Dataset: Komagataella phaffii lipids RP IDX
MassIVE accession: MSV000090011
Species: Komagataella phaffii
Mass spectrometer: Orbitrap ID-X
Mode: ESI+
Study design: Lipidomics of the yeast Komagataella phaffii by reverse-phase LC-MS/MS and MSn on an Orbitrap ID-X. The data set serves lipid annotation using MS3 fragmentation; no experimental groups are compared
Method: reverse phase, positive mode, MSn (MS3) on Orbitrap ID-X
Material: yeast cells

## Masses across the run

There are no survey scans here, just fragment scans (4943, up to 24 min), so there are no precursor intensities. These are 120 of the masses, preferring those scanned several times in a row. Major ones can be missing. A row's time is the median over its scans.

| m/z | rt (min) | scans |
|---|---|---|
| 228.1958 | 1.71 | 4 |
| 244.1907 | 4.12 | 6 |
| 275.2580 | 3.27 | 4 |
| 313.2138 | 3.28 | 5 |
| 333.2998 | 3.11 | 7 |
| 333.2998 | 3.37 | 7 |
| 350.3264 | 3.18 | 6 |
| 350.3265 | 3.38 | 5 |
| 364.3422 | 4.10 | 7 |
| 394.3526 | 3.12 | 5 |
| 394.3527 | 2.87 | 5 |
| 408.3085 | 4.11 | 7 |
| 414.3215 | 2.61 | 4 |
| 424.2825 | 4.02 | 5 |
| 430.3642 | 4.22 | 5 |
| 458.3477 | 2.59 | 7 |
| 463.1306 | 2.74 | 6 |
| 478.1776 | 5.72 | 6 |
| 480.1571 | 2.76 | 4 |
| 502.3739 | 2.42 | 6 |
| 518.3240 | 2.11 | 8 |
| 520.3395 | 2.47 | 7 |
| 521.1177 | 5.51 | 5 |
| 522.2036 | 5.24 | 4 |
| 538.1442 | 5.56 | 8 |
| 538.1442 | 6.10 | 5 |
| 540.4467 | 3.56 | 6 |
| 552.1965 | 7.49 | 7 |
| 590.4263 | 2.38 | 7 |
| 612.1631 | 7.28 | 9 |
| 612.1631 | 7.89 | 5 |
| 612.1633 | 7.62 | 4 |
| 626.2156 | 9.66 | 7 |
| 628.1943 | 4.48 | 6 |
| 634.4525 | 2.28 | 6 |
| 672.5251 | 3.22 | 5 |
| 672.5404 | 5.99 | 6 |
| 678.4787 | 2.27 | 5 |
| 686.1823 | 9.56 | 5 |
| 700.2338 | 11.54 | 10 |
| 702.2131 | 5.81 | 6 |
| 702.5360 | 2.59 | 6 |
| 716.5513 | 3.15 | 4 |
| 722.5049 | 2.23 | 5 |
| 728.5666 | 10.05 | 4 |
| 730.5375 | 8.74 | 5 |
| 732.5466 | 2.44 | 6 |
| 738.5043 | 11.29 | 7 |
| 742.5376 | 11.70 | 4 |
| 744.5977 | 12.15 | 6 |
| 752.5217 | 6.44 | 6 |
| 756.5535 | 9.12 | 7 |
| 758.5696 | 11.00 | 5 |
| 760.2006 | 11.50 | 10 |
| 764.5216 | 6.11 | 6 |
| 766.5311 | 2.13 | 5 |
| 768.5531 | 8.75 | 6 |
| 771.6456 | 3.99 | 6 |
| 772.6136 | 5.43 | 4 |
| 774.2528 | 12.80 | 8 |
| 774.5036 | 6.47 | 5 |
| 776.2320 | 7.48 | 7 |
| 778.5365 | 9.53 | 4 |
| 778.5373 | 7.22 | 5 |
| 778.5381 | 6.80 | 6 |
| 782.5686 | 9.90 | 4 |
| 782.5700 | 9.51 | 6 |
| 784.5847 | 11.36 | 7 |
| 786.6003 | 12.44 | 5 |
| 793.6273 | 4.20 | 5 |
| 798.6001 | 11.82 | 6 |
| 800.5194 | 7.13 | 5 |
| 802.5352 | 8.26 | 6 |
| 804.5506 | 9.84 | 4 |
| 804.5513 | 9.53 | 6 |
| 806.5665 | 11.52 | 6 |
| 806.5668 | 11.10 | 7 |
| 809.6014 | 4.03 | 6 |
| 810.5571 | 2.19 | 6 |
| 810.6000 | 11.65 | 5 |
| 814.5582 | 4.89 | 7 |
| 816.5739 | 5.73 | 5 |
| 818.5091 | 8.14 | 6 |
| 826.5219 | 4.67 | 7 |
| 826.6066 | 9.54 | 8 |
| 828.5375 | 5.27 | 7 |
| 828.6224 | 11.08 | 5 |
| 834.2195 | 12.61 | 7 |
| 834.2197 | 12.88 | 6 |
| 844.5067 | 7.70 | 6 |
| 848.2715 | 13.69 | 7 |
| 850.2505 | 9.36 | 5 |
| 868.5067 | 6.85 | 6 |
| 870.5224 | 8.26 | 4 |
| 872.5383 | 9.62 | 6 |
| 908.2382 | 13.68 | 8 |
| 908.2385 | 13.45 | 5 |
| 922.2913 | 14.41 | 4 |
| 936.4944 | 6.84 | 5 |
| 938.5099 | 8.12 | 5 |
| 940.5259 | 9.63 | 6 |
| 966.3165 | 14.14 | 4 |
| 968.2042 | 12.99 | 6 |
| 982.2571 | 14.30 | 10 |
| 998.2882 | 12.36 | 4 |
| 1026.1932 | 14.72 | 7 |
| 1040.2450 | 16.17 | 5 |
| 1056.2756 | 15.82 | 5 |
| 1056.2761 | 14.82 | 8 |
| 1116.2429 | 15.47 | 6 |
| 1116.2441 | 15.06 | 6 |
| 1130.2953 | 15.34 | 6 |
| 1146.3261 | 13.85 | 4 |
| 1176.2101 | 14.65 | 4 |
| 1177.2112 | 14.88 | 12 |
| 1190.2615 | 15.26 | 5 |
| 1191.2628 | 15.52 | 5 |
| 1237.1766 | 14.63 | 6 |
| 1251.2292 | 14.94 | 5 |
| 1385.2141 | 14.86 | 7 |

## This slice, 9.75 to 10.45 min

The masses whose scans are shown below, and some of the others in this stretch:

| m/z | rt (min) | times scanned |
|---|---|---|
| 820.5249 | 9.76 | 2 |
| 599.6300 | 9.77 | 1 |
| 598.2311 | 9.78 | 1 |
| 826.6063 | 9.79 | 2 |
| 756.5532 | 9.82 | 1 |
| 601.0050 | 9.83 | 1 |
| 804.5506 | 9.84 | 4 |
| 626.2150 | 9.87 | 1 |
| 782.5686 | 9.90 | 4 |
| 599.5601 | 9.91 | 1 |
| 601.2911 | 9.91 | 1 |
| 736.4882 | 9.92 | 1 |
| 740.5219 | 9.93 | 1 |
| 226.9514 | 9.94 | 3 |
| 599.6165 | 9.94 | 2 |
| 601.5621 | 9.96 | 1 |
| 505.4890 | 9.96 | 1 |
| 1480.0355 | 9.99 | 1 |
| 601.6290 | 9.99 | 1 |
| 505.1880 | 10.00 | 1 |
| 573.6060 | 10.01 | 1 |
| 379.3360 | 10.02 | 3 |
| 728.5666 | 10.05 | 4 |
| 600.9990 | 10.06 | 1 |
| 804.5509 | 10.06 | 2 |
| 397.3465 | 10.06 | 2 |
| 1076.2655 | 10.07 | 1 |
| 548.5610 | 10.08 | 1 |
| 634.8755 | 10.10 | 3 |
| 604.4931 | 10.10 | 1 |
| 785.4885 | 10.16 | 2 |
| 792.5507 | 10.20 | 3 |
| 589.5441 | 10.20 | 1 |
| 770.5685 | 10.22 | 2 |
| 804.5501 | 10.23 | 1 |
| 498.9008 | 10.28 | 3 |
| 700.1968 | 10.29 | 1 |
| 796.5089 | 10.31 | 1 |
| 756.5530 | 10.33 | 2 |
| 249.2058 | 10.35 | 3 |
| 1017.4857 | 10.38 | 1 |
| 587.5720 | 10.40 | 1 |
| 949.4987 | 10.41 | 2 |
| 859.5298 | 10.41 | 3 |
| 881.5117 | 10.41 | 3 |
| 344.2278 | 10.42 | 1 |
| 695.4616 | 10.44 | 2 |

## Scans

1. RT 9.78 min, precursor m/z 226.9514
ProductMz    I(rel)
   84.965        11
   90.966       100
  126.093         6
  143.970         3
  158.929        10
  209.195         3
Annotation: Reads as salt cluster ion.

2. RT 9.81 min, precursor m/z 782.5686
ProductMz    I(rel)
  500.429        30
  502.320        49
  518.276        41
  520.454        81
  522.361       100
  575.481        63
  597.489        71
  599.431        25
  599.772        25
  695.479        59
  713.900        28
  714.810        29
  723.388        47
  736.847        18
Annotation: Tentative composition C44H81NO8P+. Some main peaks are unassigned, so the spectrum may be mixed.

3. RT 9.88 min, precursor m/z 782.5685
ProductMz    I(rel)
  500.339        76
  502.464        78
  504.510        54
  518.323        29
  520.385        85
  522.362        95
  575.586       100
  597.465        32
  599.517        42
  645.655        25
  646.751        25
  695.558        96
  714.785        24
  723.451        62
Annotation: Tentative composition C44H81NO8P+.

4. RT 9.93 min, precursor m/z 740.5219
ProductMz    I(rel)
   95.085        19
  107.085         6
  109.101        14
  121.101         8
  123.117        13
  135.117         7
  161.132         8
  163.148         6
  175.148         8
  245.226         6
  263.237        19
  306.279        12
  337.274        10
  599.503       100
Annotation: Lipid: PE 36:4 (C41H74NO8P, [M+H]+).
Peak assignments:
  95.085 C7H11+
  107.085 C8H11+
  109.101 C8H13+
  121.101 C9H13+
  123.117 C9H15+
  135.117 C10H15+
  161.132 C12H17+
  163.148 C12H19+
  175.148 C13H19+
  245.226 C18H29+
  263.237 C18H31O+
  306.279 C20H36NO+
  337.274 C21H37O3+
  599.503 C39H67O4+

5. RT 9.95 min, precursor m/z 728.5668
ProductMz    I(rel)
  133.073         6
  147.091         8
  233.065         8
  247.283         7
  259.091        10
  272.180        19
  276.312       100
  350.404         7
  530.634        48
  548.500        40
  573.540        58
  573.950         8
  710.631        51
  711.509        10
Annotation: Tentative composition C41H78NO9+. Some main peaks are unassigned, so the spectrum may be mixed.

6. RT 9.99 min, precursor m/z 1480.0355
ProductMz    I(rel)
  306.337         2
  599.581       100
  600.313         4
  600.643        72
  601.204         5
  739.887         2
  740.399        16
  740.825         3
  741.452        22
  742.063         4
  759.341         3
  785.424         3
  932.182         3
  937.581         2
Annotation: Tentative composition C82H149N2O16P2+. This ion alone may not settle the call. Some main peaks are unassigned, so the spectrum may be mixed.

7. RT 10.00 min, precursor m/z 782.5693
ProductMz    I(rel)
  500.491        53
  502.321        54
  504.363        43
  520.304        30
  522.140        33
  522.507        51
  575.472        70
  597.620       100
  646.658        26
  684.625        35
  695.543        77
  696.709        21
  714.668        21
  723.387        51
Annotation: Tentatively the lipid PC 36:4 (C44H80NO8P, [M+H]+).

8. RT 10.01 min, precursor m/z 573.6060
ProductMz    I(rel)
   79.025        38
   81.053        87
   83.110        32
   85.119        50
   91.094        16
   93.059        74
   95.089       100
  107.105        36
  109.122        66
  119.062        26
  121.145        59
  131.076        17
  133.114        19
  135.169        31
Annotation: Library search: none. Formula: undetermined.

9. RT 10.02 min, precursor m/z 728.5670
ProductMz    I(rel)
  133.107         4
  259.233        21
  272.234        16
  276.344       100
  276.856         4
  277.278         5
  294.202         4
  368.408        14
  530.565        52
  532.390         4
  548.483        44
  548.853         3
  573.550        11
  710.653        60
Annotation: Tentative composition C41H78NO9+. A better scan would help confirm this. Some main peaks are unassigned, so the spectrum may be mixed.

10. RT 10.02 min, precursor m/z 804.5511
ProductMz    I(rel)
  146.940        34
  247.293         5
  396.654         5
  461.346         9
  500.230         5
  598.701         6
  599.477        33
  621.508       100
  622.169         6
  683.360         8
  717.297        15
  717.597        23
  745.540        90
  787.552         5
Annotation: Tentative composition C44H80NNaO8P+. A better scan would help confirm this.

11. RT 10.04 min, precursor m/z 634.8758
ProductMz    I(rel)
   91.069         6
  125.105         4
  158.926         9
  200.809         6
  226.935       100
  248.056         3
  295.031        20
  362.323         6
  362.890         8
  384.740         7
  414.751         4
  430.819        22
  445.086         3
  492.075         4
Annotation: Reads as salt cluster ion.

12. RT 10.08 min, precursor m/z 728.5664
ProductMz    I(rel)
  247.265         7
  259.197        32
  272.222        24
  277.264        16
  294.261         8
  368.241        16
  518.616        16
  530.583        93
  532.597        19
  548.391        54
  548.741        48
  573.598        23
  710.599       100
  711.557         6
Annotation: Tentative composition C41H78NO9+. A better scan would help confirm this.

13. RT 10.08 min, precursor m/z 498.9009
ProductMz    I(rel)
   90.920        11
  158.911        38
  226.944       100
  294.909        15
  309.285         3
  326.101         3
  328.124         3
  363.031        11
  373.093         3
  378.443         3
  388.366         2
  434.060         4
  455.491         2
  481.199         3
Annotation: Reads as salt cluster ion. A better scan would help confirm this.

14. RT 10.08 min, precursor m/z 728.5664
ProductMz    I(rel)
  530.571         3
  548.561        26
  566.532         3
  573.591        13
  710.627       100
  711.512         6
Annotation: Tentative composition C41H78NO9+. A better scan would help confirm this. Some main peaks are unassigned, so the spectrum may be mixed.

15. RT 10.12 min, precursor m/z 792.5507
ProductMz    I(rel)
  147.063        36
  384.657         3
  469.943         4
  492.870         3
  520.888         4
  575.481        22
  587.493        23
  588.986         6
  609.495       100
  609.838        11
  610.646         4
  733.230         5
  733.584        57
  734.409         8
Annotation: Tentative composition C43H80NNaO8P+. This ion alone may not settle the call.

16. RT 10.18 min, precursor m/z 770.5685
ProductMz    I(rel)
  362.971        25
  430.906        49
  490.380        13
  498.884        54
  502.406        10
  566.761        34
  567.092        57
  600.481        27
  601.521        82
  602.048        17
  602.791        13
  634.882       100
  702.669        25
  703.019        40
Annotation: Tentative composition C43H81NO8P+. Some main peaks are unassigned, so the spectrum may be mixed.

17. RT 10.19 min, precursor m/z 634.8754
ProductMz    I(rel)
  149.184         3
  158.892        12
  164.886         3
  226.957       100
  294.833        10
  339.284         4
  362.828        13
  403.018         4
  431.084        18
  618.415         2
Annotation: Reads as salt cluster ion.

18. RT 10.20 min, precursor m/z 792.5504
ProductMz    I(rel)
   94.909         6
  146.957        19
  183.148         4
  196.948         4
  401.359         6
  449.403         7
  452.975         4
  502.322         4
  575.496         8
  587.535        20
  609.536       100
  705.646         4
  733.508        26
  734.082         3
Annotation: Tentative composition C43H80NNaO8P+. This ion alone may not settle the call.
Peak assignments:
  196.948 C3H2O8P+
  587.535 C37H72NaO3+
  609.536 C38H74O3P+

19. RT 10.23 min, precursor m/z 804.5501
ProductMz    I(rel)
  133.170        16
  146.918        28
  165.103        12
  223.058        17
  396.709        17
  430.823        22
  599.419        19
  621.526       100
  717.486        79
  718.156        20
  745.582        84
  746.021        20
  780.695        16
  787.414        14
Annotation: Tentative composition C44H80NNaO8P+. A better scan would help confirm this.

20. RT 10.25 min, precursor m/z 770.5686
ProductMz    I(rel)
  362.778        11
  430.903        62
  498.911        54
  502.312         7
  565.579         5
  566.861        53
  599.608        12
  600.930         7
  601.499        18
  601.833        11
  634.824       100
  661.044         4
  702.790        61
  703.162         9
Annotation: Tentative composition C43H81NO8P+. Some main peaks are unassigned, so the spectrum may be mixed.

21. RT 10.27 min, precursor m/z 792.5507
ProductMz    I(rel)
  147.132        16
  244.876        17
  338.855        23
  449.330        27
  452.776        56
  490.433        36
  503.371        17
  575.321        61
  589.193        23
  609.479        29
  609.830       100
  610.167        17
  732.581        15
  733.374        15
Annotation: Tentative composition C43H80NNaO8P+. This ion alone may not settle the call.

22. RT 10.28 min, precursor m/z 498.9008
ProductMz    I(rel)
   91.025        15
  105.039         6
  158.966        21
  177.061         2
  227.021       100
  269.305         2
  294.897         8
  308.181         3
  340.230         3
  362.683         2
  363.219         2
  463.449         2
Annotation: Reads as salt cluster ion. A better scan would help confirm this.

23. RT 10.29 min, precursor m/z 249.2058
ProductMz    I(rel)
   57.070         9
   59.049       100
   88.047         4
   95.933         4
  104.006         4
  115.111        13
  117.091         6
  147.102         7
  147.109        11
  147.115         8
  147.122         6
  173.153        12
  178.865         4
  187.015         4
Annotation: Tentative composition C13H29O4+. This spectrum alone may not be enough to confirm it.
Peak assignments:
  57.070 C4H9+
  59.049 C3H7O+
  115.111 C7H15O+
  117.091 C6H13O2+
  147.102 C7H15O3+
  173.153 C10H21O2+

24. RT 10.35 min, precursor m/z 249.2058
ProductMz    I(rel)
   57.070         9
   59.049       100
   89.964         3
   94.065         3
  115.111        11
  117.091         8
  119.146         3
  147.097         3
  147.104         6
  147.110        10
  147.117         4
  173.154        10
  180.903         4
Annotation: Likely formula C13H28O4 ([M+H]+, ion C13H29O4+). Likely class: Organooxygen compounds.
Peak assignments:
  57.070 C4H9+
  59.049 C3H7O+
  115.111 C7H15O+
  117.091 C6H13O2+
  147.117 C11H15+
  173.154 C10H21O2+
Possible structures for C13H28O4 [M+H]+ (probability):
  11% Tri(propylene glycol) butyl ether, CCCCOCC(C)OCC(C)OCC(C)O
  4% 2-[2-(2-butoxypropoxy)propoxy]propan-1-ol, CCCCOC(C)COC(C)COC(C)CO
  3% 3-[3-(3-butoxypropoxy)propoxy]propan-1-ol, CCCCOCCCOCCCOCCCO
  82% something else

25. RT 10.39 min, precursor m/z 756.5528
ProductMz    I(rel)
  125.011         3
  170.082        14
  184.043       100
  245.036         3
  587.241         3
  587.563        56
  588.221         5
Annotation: Likely formula C42H78NO8P ([M+H]+, ion C42H79NO8P+). Likely class: Glycerophospholipids.
Peak assignments:
  587.563 C39H73NO2+•

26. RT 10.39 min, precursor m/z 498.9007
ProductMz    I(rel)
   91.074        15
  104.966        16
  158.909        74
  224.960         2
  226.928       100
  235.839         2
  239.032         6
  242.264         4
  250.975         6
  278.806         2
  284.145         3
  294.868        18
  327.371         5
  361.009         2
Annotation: Reads as salt cluster ion.

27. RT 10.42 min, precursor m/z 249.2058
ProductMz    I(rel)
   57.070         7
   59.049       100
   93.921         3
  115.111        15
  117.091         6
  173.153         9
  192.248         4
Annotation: Likely formula C13H28O4 ([M+H]+, ion C13H29O4+). Likely class: Organooxygen compounds.
Peak assignments:
  57.070 C4H9+
  59.049 C3H7O+
  115.111 C7H15O+
  117.091 C6H13O2+
  173.153 C10H21O2+
Possible structures for C13H28O4 [M+H]+ (probability):
  11% Tri(propylene glycol) butyl ether, CCCCOCC(C)OCC(C)OCC(C)O
  4% 2-[2-(2-butoxypropoxy)propoxy]propan-1-ol, CCCCOC(C)COC(C)COC(C)CO
  3% 3-[3-(3-butoxypropoxy)propoxy]propan-1-ol, CCCCOCCCOCCCOCCCO
  82% something else

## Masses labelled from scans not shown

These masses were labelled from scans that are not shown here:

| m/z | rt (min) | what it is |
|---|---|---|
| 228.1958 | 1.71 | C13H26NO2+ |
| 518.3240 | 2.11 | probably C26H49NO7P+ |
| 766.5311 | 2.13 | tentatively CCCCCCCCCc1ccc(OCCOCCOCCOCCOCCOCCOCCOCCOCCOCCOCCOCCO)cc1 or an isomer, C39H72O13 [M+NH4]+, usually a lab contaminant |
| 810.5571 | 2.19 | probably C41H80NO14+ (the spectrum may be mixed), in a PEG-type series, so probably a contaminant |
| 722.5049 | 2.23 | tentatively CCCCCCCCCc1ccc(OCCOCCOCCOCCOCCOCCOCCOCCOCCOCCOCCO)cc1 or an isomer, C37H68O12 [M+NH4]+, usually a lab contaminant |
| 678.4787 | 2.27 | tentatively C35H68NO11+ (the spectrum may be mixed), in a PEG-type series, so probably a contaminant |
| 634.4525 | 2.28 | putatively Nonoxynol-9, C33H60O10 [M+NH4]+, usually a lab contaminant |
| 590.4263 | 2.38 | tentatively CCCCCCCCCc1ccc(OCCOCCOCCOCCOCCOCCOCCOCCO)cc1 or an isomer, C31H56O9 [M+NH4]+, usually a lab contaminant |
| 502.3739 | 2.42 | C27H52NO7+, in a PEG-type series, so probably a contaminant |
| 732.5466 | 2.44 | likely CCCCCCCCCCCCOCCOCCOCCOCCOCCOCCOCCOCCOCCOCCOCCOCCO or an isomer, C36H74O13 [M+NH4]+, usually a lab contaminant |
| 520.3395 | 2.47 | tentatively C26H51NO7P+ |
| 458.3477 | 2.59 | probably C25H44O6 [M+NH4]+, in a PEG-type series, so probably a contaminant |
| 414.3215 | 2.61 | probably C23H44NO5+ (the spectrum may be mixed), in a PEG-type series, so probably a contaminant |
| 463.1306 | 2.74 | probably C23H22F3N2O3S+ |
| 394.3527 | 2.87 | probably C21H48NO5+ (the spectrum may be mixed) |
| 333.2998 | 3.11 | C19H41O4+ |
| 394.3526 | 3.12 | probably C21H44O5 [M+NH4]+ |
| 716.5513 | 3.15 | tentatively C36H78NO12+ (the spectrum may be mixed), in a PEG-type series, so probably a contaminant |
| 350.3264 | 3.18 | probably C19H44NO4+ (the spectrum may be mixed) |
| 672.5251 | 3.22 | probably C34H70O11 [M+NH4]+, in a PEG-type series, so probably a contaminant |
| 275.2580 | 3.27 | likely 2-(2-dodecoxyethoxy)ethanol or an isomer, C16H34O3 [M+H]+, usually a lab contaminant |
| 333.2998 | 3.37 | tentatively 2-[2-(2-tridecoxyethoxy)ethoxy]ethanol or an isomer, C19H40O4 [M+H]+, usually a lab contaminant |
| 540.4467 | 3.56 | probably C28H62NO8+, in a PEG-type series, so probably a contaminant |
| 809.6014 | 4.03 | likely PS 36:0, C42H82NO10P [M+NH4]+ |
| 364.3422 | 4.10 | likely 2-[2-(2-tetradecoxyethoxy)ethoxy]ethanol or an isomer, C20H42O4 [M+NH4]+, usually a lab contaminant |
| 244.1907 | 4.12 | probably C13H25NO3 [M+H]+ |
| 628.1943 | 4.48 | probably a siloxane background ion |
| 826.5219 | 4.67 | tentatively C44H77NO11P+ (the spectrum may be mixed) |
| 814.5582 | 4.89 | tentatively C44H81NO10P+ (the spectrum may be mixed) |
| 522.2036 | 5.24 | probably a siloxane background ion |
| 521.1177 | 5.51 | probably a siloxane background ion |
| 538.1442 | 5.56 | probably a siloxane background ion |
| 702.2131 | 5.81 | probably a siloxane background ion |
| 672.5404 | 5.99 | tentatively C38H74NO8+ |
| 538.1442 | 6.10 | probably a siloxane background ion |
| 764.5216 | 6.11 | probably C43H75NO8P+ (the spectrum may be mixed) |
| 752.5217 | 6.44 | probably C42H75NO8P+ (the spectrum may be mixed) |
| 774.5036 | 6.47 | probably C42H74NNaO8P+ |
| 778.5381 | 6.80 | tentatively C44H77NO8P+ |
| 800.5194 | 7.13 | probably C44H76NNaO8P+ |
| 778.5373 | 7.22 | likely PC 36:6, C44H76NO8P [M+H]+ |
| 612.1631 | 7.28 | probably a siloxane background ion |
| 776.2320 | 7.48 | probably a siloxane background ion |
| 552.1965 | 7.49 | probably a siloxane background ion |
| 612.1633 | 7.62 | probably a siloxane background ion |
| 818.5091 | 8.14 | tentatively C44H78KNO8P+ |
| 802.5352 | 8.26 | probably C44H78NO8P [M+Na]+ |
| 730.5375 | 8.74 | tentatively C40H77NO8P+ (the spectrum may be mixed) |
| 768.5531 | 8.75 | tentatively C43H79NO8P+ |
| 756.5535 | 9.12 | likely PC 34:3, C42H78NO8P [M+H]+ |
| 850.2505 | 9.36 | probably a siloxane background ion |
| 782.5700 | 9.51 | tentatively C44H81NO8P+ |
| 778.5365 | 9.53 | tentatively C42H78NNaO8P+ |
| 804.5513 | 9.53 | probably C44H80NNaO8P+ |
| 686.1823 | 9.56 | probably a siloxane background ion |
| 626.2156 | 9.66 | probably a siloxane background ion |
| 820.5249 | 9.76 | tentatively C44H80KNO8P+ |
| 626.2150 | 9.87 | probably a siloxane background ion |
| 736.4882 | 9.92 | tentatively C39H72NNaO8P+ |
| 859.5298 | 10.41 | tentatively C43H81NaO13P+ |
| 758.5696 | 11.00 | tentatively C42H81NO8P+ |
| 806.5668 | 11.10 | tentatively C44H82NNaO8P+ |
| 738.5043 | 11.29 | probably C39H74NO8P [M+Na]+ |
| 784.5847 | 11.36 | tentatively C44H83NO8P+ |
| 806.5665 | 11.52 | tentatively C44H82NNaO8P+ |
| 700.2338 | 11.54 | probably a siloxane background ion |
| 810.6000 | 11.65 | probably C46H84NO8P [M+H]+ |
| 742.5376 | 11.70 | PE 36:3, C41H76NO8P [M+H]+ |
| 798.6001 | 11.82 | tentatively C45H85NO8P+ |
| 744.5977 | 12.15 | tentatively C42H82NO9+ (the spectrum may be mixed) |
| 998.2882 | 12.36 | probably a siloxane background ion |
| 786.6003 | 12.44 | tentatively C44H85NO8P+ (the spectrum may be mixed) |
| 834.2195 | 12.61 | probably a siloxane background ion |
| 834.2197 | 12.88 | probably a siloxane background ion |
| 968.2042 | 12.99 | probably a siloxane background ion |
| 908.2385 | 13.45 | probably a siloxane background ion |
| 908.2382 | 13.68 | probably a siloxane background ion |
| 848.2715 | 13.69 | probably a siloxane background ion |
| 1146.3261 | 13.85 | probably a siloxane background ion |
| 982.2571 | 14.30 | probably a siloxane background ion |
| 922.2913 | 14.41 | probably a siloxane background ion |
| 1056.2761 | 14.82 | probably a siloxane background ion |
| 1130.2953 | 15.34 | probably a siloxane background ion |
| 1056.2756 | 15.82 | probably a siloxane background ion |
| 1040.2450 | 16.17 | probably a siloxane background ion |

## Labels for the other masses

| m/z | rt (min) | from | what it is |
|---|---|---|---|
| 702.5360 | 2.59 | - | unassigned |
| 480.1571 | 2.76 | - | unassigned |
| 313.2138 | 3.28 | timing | probably [M+K]+ of the molecule that gives 275.2580 (likely 2-(2-dodecoxyethoxy)ethanol or an isomer), usually a lab contaminant |
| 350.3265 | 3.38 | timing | probably [M+NH4]+ of the molecule that gives 333.2998 (tentatively 2-[2-(2-tridecoxyethoxy)ethoxy]ethanol or an isomer), usually a lab contaminant |
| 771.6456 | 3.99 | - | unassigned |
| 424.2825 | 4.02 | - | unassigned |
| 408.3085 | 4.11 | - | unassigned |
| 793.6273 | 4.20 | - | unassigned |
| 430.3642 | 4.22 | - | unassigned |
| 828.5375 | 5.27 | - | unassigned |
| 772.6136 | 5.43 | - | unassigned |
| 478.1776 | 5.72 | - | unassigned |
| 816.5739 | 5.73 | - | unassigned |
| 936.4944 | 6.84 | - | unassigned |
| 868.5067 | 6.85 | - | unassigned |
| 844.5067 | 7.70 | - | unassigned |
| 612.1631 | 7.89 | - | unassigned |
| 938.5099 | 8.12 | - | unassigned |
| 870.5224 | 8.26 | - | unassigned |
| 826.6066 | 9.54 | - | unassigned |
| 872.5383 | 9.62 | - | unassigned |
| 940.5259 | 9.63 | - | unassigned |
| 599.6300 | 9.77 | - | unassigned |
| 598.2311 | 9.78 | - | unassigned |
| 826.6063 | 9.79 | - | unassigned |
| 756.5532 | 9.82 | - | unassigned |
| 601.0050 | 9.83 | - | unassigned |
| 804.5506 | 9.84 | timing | probably [M+Na]+ of the molecule that gives 782.5686 (tentatively PC 36:4) |
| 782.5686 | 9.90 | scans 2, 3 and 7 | tentatively PC 36:4, C44H80NO8P [M+H]+ |
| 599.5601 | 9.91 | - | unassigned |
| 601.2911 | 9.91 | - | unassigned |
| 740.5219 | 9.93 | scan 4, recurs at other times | PE 36:4, C41H74NO8P [M+H]+ (perhaps background, or a peak's tail) |
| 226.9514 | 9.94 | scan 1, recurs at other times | probably a salt cluster ion (perhaps background, or a peak's tail) |
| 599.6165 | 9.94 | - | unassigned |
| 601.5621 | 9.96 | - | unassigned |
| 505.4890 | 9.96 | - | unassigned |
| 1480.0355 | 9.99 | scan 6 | tentatively C82H149N2O16P2+ (the spectrum may be mixed) |
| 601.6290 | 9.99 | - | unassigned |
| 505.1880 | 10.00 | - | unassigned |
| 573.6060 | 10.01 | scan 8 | unassigned |
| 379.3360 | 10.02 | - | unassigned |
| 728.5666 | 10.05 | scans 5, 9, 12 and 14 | tentatively C41H78NO9+ (the spectrum may be mixed) |
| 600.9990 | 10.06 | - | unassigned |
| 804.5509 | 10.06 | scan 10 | tentatively C44H80NNaO8P+ |
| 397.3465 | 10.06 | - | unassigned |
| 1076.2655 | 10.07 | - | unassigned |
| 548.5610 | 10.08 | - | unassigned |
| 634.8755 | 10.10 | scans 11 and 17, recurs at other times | probably a salt cluster ion (perhaps background, or a peak's tail) |
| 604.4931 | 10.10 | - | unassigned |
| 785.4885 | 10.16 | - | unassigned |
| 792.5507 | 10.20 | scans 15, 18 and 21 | tentatively C43H80NNaO8P+ |
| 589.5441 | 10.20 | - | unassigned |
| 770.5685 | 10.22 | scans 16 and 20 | tentatively C43H81NO8P+ (the spectrum may be mixed) |
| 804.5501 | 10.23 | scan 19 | tentatively C44H80NNaO8P+ |
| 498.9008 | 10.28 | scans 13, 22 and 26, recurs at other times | probably a salt cluster ion (perhaps background, or a peak's tail) |
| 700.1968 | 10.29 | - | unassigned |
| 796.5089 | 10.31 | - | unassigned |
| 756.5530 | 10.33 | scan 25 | probably C42H78NO8P [M+H]+ |
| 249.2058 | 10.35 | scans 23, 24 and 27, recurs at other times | probably C13H28O4 [M+H]+ (perhaps background, or a peak's tail) |
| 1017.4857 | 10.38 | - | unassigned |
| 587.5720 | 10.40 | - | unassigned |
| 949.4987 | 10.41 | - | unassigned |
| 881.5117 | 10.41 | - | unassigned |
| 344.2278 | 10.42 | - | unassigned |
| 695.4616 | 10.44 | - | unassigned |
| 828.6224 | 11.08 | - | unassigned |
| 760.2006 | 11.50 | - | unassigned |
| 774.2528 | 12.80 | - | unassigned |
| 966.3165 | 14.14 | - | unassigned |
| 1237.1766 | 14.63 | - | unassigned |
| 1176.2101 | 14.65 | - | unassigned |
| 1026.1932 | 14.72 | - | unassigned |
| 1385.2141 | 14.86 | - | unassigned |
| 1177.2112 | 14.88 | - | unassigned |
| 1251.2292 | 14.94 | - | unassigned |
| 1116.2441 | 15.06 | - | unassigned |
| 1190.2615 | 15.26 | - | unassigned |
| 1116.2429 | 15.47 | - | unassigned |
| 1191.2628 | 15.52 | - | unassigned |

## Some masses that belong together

- At 3.27 min, 2 masses probably come from one molecule, likely 2-(2-dodecoxyethoxy)ethanol or an isomer (C16H34O3), usually a lab contaminant: 275.2580 [M+H]+ and 313.2138 [M+K]+.
- At 3.37 min, 2 masses probably come from one molecule, tentatively 2-[2-(2-tridecoxyethoxy)ethoxy]ethanol or an isomer (C19H40O4), usually a lab contaminant: 333.2998 [M+H]+ and 350.3265 [M+NH4]+.
- At 9.90 min, 2 masses probably come from one molecule, tentatively PC 36:4 (C44H80NO8P): 782.5686 [M+H]+ and 804.5506 [M+Na]+.